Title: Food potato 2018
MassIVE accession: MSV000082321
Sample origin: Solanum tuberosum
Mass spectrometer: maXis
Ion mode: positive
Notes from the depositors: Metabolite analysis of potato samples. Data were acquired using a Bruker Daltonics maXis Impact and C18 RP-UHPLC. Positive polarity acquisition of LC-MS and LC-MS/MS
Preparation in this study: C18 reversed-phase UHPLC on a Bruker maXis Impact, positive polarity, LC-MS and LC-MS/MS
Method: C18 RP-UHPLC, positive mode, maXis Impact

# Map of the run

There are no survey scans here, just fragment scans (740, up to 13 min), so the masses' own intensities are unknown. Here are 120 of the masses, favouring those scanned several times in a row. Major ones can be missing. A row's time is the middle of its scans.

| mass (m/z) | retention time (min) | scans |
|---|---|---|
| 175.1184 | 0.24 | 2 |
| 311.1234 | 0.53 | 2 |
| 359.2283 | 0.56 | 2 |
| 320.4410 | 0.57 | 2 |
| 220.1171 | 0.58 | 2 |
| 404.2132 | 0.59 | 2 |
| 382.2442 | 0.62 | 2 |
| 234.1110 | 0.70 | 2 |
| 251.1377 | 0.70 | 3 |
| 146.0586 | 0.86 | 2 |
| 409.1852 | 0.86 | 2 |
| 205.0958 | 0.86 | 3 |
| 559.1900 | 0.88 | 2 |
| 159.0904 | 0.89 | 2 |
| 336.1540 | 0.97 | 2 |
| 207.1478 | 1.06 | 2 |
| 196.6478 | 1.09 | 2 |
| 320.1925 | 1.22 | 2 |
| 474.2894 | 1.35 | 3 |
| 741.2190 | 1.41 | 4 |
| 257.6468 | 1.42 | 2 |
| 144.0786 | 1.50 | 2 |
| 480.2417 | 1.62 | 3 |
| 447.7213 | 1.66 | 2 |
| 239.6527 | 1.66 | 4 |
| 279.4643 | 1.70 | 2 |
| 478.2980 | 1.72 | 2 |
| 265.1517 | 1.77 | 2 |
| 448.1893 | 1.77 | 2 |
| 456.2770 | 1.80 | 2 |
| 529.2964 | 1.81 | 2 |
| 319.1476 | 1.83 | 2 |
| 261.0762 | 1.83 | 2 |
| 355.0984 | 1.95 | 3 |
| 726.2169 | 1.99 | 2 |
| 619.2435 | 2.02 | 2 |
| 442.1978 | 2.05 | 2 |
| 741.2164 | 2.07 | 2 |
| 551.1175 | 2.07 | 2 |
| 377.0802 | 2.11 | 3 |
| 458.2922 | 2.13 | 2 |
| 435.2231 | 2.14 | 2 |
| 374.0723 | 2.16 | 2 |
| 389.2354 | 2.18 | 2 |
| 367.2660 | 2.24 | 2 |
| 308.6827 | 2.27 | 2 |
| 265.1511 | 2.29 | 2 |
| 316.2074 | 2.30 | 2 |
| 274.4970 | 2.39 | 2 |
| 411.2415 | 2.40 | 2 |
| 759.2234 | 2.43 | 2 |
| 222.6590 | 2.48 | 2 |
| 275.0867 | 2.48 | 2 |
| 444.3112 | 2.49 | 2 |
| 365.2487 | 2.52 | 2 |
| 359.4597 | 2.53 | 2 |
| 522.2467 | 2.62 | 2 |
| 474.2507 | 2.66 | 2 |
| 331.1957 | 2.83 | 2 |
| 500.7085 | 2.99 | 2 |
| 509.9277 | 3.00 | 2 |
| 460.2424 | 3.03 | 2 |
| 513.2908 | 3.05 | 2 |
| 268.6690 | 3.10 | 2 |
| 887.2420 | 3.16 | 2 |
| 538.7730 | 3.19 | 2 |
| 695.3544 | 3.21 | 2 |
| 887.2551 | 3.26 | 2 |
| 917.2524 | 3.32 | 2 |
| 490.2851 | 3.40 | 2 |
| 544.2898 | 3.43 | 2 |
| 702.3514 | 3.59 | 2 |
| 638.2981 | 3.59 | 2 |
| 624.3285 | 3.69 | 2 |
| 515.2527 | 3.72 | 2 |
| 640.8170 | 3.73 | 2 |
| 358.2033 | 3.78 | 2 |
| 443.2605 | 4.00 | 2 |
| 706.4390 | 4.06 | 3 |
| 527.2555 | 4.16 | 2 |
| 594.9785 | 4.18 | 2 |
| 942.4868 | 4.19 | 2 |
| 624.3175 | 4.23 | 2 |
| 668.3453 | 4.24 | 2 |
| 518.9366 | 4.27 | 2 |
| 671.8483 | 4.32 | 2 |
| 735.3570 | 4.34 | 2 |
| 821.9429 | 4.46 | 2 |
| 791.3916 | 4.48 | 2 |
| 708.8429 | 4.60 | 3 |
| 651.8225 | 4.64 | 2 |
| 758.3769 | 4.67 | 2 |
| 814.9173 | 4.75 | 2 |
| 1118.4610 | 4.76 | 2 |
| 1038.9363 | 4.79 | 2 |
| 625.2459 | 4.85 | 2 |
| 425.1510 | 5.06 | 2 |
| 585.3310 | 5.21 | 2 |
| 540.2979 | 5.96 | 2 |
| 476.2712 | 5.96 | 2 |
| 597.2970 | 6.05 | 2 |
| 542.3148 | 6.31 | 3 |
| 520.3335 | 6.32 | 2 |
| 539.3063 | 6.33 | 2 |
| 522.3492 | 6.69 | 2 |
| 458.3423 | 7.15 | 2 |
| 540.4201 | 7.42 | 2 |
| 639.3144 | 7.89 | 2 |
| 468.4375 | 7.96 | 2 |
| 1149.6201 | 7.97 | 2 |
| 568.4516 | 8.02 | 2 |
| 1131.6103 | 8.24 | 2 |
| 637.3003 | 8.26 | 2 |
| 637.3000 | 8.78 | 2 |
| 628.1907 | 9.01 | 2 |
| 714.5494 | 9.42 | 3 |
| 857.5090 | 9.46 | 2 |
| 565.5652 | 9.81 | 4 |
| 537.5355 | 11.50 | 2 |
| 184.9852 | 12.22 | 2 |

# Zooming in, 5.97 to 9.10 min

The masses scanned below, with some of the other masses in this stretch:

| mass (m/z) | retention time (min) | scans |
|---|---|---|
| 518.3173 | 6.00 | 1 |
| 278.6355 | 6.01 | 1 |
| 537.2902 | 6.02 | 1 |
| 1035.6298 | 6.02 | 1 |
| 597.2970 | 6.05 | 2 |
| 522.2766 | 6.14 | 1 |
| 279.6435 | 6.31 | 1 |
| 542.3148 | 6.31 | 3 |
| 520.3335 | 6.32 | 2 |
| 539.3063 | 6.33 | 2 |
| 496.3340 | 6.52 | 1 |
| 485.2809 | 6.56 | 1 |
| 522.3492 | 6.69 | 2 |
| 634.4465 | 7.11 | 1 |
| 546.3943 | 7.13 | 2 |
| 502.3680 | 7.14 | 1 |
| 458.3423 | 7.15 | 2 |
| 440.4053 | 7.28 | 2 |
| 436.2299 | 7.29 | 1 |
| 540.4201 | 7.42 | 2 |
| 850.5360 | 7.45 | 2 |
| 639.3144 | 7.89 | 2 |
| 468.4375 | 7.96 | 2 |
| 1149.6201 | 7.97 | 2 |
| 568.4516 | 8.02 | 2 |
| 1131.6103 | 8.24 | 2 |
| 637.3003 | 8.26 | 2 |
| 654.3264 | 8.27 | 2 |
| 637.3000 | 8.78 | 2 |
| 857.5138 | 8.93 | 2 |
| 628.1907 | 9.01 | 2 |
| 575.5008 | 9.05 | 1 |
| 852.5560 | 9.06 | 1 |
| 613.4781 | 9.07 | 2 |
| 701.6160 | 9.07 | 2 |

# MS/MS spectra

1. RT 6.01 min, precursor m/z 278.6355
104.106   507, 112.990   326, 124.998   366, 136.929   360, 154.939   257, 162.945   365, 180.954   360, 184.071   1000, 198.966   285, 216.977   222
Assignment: Not annotated.

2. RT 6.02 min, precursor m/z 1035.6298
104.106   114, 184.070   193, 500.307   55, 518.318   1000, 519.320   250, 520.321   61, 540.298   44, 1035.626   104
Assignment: Tentative composition C52H97N2O14P2+. Class: Glycerophospholipids.
Assigned peaks:
  104.106: C5H14NO+
  1035.626: precursor

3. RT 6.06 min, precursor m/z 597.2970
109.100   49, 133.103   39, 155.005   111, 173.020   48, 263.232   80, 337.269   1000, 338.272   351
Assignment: Tentatively the lipid LPI 18:2 (C27H49O12P, [M+H]+).
Assigned peaks:
  109.100: C8H13+
  173.020: C3H10O6P+
  263.232: C18H31O+
  337.269: C21H37O3+

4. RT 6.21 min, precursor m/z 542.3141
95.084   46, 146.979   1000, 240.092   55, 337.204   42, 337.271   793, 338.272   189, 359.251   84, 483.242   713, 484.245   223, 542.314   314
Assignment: Tentative composition C26H50NNaO7P+. Class: Glycerophospholipids.
Assigned peaks:
  359.251: C21H36NaO3+
  483.242: C23H41NaO7P+ (C3H9N lost)
  542.314: precursor

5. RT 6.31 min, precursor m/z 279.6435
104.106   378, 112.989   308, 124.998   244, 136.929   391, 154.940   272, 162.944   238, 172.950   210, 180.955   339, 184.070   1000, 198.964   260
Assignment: Unknown.

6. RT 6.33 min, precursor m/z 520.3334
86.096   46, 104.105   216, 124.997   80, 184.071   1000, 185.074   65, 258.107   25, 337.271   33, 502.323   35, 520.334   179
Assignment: Tentatively the lipid LPC 18:2 (C26H50NO7P, [M+H]+).
Assigned peaks:
  86.096: C5H12N+
  104.105: C5H14NO+
  124.997: C2H6O4P+
  184.071: C5H15NO4P+
  520.334: precursor

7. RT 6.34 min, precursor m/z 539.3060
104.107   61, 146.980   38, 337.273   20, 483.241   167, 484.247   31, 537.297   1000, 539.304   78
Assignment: Losses from the precursor: C4H8 to 483.241. By mass alone: 104.107 C5H14NO+.

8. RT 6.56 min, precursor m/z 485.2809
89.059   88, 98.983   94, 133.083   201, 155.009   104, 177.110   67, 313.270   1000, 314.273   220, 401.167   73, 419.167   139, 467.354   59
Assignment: Likely the lipid LPG 16:0 (C22H45O9P, [M+H]+).
Assigned peaks:
  89.059: C4H9O2+
  98.983: H4O4P+
  155.009: C3H8O5P+
  177.110: C8H17O4+
  313.270: C19H37O3+

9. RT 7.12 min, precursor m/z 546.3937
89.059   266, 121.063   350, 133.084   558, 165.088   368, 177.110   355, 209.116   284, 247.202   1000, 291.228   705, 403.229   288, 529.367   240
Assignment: Tentatively CCCCCCCCCc1ccc(OCCOCCOCCOCCOCCOCCOCCO)cc1 or a related isomer (C29H52O8, [M+NH4]+).
Assigned peaks:
  121.063: C8H9O+
  165.088: C10H13O2+
  209.116: C12H17O3+
  247.202: C17H27O+
  291.228: C19H31O2+
  403.229: C20H35O8+
  529.367: C29H53O8+ (NH3 lost)
Chance of each structure for C29H52O8 [M+NH4]+:
  CCCCCCCCCc1ccc(OCCOCCOCCOCCOCCOCCOCCO)cc1 0.21
  CCCCCCC(C)(C)c1ccc(OCCOCCOCCOCCOCCOCCOCCO)cc1 0.17
  other 0.62

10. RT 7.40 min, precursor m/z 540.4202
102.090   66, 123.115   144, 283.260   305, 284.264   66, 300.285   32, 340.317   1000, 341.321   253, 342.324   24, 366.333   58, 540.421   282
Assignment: Likely formula C31H57NO6 ([M+H]+, ion C31H58NO6+). Class: Fatty Acyls.
Assigned peaks:
  102.090: C5H12NO+
  123.115: C9H15+
  283.260: C18H35O2+
  340.317: C21H42NO2+
  366.333: C23H44NO2+
  540.421: precursor
Chance of each structure for C31H57NO6 [M+H]+:
  CCCCCCCCCCCCCCCC(=O)OCCN1C(C)(C)CC(OC(=O)CCC(=O)O)CC1(C)C (in silico) 0.23
  other 0.77

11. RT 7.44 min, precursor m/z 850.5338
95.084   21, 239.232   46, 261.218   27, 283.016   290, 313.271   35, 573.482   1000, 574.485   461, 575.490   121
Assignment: Tentative composition C43H81NO13P+.
Assigned peaks:
  573.482: C37H65O4+

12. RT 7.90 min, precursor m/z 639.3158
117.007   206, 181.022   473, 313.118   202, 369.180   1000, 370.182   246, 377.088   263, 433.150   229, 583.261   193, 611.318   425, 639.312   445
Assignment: Losses from the precursor: CO to 611.318.

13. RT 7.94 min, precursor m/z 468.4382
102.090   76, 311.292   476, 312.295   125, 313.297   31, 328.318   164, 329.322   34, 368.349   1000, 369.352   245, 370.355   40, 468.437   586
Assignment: Tentatively CCCCCCCCCCCCCCCCCC(=O)OCCN1C(C)(C)CC(O)CC1(C)C or a related isomer (C29H57NO3, [M+H]+). Class: Fatty Acyls.
Assigned peaks:
  102.090: C5H12NO+
  311.292: C20H39O2+
  328.318: C20H42NO2+
  368.349: C23H46NO2+
  468.437: precursor

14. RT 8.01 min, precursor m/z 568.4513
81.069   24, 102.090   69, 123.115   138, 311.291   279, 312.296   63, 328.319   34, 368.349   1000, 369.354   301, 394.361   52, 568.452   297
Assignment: Likely formula C33H61NO6 ([M+H]+, ion C33H62NO6+).
Assigned peaks:
  102.090: C5H12NO+
  123.115: C9H15+
  311.291: C20H39O2+
  368.349: C23H46NO2+
  394.361: C25H48NO2+
  568.452: precursor
Chance of each structure for C33H61NO6 [M+H]+:
  CCCCCCCCCCCCCCCCCC(=O)OCCN1C(C)(C)CC(OC(=O)CCC(=O)O)CC1(C)C (in silico) 0.21
  other 0.79

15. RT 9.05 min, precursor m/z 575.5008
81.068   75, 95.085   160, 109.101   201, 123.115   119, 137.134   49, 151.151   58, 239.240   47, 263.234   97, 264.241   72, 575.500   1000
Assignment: Tentative composition C37H67O4+.
Assigned peaks:
  95.085: C7H11+
  109.101: C8H13+
  123.115: C9H15+
  263.234: C18H31O+
  575.500: precursor

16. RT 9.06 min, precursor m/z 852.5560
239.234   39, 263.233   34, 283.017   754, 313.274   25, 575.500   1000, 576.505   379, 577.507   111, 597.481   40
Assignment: Tentative composition C43H83NO13P+.
Assigned peaks:
  575.500: C37H67O4+

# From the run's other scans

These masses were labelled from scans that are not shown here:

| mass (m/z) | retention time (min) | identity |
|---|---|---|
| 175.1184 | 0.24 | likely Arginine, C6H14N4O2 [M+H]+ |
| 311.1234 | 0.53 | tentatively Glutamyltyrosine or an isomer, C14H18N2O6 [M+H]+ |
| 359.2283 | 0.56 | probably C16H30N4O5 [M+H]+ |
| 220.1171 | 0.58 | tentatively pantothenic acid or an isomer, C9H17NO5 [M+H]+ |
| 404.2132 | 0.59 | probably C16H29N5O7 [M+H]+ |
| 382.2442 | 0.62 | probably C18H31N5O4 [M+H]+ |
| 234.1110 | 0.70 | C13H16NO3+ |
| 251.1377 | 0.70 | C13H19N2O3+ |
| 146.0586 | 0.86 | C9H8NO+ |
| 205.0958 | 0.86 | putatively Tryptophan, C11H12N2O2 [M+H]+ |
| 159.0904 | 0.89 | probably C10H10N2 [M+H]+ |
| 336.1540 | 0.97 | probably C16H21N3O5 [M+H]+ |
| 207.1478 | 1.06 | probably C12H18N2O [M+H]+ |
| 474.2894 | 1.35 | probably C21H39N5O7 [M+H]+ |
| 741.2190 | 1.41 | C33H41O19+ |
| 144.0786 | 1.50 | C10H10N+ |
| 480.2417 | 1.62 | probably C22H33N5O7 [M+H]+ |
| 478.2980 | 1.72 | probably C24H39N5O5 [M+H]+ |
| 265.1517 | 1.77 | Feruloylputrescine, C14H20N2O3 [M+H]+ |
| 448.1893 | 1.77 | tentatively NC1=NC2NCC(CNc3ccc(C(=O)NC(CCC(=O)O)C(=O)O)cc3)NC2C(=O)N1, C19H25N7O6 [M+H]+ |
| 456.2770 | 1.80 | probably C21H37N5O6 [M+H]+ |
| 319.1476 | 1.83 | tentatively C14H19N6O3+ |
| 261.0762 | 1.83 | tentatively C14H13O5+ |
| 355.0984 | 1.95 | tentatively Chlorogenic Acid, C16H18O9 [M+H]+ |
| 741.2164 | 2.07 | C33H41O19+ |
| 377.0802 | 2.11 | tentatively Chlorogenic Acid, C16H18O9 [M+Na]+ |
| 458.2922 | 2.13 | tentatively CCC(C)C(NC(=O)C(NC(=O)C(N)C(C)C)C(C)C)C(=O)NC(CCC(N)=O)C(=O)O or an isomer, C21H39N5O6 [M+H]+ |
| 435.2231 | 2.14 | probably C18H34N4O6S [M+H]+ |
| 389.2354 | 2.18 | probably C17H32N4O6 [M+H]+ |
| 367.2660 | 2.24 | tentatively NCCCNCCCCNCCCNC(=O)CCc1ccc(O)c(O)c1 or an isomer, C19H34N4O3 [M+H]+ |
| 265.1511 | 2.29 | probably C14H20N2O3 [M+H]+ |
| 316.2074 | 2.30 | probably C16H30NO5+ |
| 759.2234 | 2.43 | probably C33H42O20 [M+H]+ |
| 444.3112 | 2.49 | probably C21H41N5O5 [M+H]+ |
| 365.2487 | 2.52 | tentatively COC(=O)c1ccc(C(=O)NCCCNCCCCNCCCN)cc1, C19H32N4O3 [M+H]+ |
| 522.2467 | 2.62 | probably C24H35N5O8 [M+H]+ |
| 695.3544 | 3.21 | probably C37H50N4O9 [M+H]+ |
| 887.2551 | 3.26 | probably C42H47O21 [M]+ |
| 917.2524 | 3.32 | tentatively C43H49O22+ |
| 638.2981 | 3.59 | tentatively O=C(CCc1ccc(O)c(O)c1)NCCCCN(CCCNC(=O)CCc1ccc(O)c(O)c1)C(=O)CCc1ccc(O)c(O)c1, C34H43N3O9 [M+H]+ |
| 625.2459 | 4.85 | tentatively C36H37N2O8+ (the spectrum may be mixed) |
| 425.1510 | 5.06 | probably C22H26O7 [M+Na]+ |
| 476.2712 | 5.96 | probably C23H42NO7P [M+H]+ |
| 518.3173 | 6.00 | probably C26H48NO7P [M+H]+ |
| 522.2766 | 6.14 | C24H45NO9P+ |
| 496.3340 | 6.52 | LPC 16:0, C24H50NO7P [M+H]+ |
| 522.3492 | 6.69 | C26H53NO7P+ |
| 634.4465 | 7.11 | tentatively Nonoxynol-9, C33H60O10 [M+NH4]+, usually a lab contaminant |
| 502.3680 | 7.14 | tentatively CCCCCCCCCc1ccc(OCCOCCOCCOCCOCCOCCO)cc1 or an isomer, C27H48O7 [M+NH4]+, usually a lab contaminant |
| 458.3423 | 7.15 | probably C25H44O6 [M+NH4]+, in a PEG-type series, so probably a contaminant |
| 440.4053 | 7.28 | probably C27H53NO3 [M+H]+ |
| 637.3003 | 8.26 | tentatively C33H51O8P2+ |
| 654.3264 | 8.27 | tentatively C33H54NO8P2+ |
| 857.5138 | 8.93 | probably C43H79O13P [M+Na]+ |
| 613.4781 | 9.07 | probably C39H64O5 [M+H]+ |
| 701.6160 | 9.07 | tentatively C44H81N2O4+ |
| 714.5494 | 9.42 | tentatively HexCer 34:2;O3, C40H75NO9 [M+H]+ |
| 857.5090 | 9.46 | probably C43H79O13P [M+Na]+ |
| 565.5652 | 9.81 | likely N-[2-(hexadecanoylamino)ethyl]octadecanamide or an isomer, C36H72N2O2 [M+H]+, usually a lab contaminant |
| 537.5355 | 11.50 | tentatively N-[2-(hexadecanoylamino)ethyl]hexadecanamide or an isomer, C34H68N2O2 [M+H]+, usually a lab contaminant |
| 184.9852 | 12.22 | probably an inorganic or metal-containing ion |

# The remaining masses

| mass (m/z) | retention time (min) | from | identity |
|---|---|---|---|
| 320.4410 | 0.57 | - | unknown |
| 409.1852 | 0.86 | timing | probably [2M+H]+ of the molecule that gives 205.0958 (putatively Tryptophan) |
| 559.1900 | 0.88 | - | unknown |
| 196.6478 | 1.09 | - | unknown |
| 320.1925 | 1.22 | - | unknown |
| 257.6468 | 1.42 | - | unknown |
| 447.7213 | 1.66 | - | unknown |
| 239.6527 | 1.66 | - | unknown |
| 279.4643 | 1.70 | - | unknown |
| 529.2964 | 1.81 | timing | probably [2M+H]+ of the molecule that gives 265.1517 (Feruloylputrescine) |
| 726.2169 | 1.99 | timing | probably [2M+NH4]+ of the molecule that gives 355.0984 (tentatively Chlorogenic Acid) |
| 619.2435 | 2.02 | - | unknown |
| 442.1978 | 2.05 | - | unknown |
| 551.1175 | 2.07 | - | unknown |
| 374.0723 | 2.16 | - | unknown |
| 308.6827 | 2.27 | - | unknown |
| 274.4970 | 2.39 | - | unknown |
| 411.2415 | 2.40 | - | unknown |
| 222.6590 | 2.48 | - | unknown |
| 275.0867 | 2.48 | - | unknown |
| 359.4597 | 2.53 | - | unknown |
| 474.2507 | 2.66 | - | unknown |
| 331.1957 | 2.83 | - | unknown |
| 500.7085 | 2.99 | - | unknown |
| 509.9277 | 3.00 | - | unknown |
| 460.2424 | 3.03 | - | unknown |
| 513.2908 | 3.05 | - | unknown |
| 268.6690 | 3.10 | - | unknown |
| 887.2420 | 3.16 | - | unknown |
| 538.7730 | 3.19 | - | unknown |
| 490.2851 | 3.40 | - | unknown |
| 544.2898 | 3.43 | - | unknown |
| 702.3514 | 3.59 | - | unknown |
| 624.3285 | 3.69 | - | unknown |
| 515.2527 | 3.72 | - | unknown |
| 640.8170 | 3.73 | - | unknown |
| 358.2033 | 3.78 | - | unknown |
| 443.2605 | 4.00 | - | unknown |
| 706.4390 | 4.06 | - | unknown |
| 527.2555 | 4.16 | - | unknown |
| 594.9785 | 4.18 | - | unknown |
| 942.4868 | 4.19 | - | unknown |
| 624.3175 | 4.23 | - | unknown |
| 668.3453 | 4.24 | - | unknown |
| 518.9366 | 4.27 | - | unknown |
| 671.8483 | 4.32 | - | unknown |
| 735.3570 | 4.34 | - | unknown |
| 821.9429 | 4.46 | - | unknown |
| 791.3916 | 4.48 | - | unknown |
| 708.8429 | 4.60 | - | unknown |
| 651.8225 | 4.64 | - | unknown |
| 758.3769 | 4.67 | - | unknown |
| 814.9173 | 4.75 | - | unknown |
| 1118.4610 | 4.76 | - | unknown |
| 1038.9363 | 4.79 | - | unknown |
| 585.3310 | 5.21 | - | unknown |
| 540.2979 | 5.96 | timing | probably [M+Na]+ of the molecule that gives 518.3173 (C26H48NO7P) |
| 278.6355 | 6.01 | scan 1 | unknown |
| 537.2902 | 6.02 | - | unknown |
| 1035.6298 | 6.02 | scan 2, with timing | probably [2M+H]+ of the molecule that gives 518.3173 (C26H48NO7P) |
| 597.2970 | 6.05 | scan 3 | tentatively LPI 18:2, C27H49O12P [M+H]+ |
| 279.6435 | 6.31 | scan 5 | unknown |
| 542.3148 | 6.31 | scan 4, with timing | probably [M+Na]+ of the molecule that gives 520.3335 (tentatively LPC 18:2) |
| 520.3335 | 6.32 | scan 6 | tentatively LPC 18:2, C26H50NO7P [M+H]+ |
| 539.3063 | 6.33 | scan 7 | unknown |
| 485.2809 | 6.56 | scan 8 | likely LPG 16:0, C22H45O9P [M+H]+ |
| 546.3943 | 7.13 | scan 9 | tentatively CCCCCCCCCc1ccc(OCCOCCOCCOCCOCCOCCOCCO)cc1 or an isomer, C29H52O8 [M+NH4]+, usually a lab contaminant |
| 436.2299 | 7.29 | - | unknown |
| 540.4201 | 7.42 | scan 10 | probably C31H57NO6 [M+H]+ |
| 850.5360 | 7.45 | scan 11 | tentatively C43H81NO13P+ |
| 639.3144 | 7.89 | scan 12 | unknown |
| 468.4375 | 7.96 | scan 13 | tentatively CCCCCCCCCCCCCCCCCC(=O)OCCN1C(C)(C)CC(O)CC1(C)C or an isomer, C29H57NO3 [M+H]+, usually a lab contaminant |
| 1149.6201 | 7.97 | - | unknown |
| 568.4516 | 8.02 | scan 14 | probably C33H61NO6 [M+H]+ |
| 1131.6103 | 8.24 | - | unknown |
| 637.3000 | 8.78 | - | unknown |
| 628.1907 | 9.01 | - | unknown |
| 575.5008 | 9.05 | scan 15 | tentatively C37H67O4+ |
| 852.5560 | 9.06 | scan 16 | tentatively C43H83NO13P+ |

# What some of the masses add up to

- At 0.86 min, 2 masses probably come from one molecule, putatively Tryptophan (C11H12N2O2): 205.0958 [M+H]+ and 409.1852 [2M+H]+.
- At 1.77 min, 2 masses probably come from one molecule, Feruloylputrescine (C14H20N2O3): 265.1517 [M+H]+ and 529.2964 [2M+H]+.
- At 1.95 min, 2 masses probably come from one molecule, tentatively Chlorogenic Acid (C16H18O9): 355.0984 [M+H]+ and 726.2169 [2M+NH4]+.
- At 6.00 min, 3 masses probably come from one molecule, C26H48NO7P: 518.3173 [M+H]+, 540.2979 [M+Na]+ and 1035.6298 [2M+H]+.
- At 6.32 min, 2 masses probably come from one molecule, tentatively LPC 18:2 (C26H50NO7P): 520.3335 [M+H]+ and 542.3148 [M+Na]+.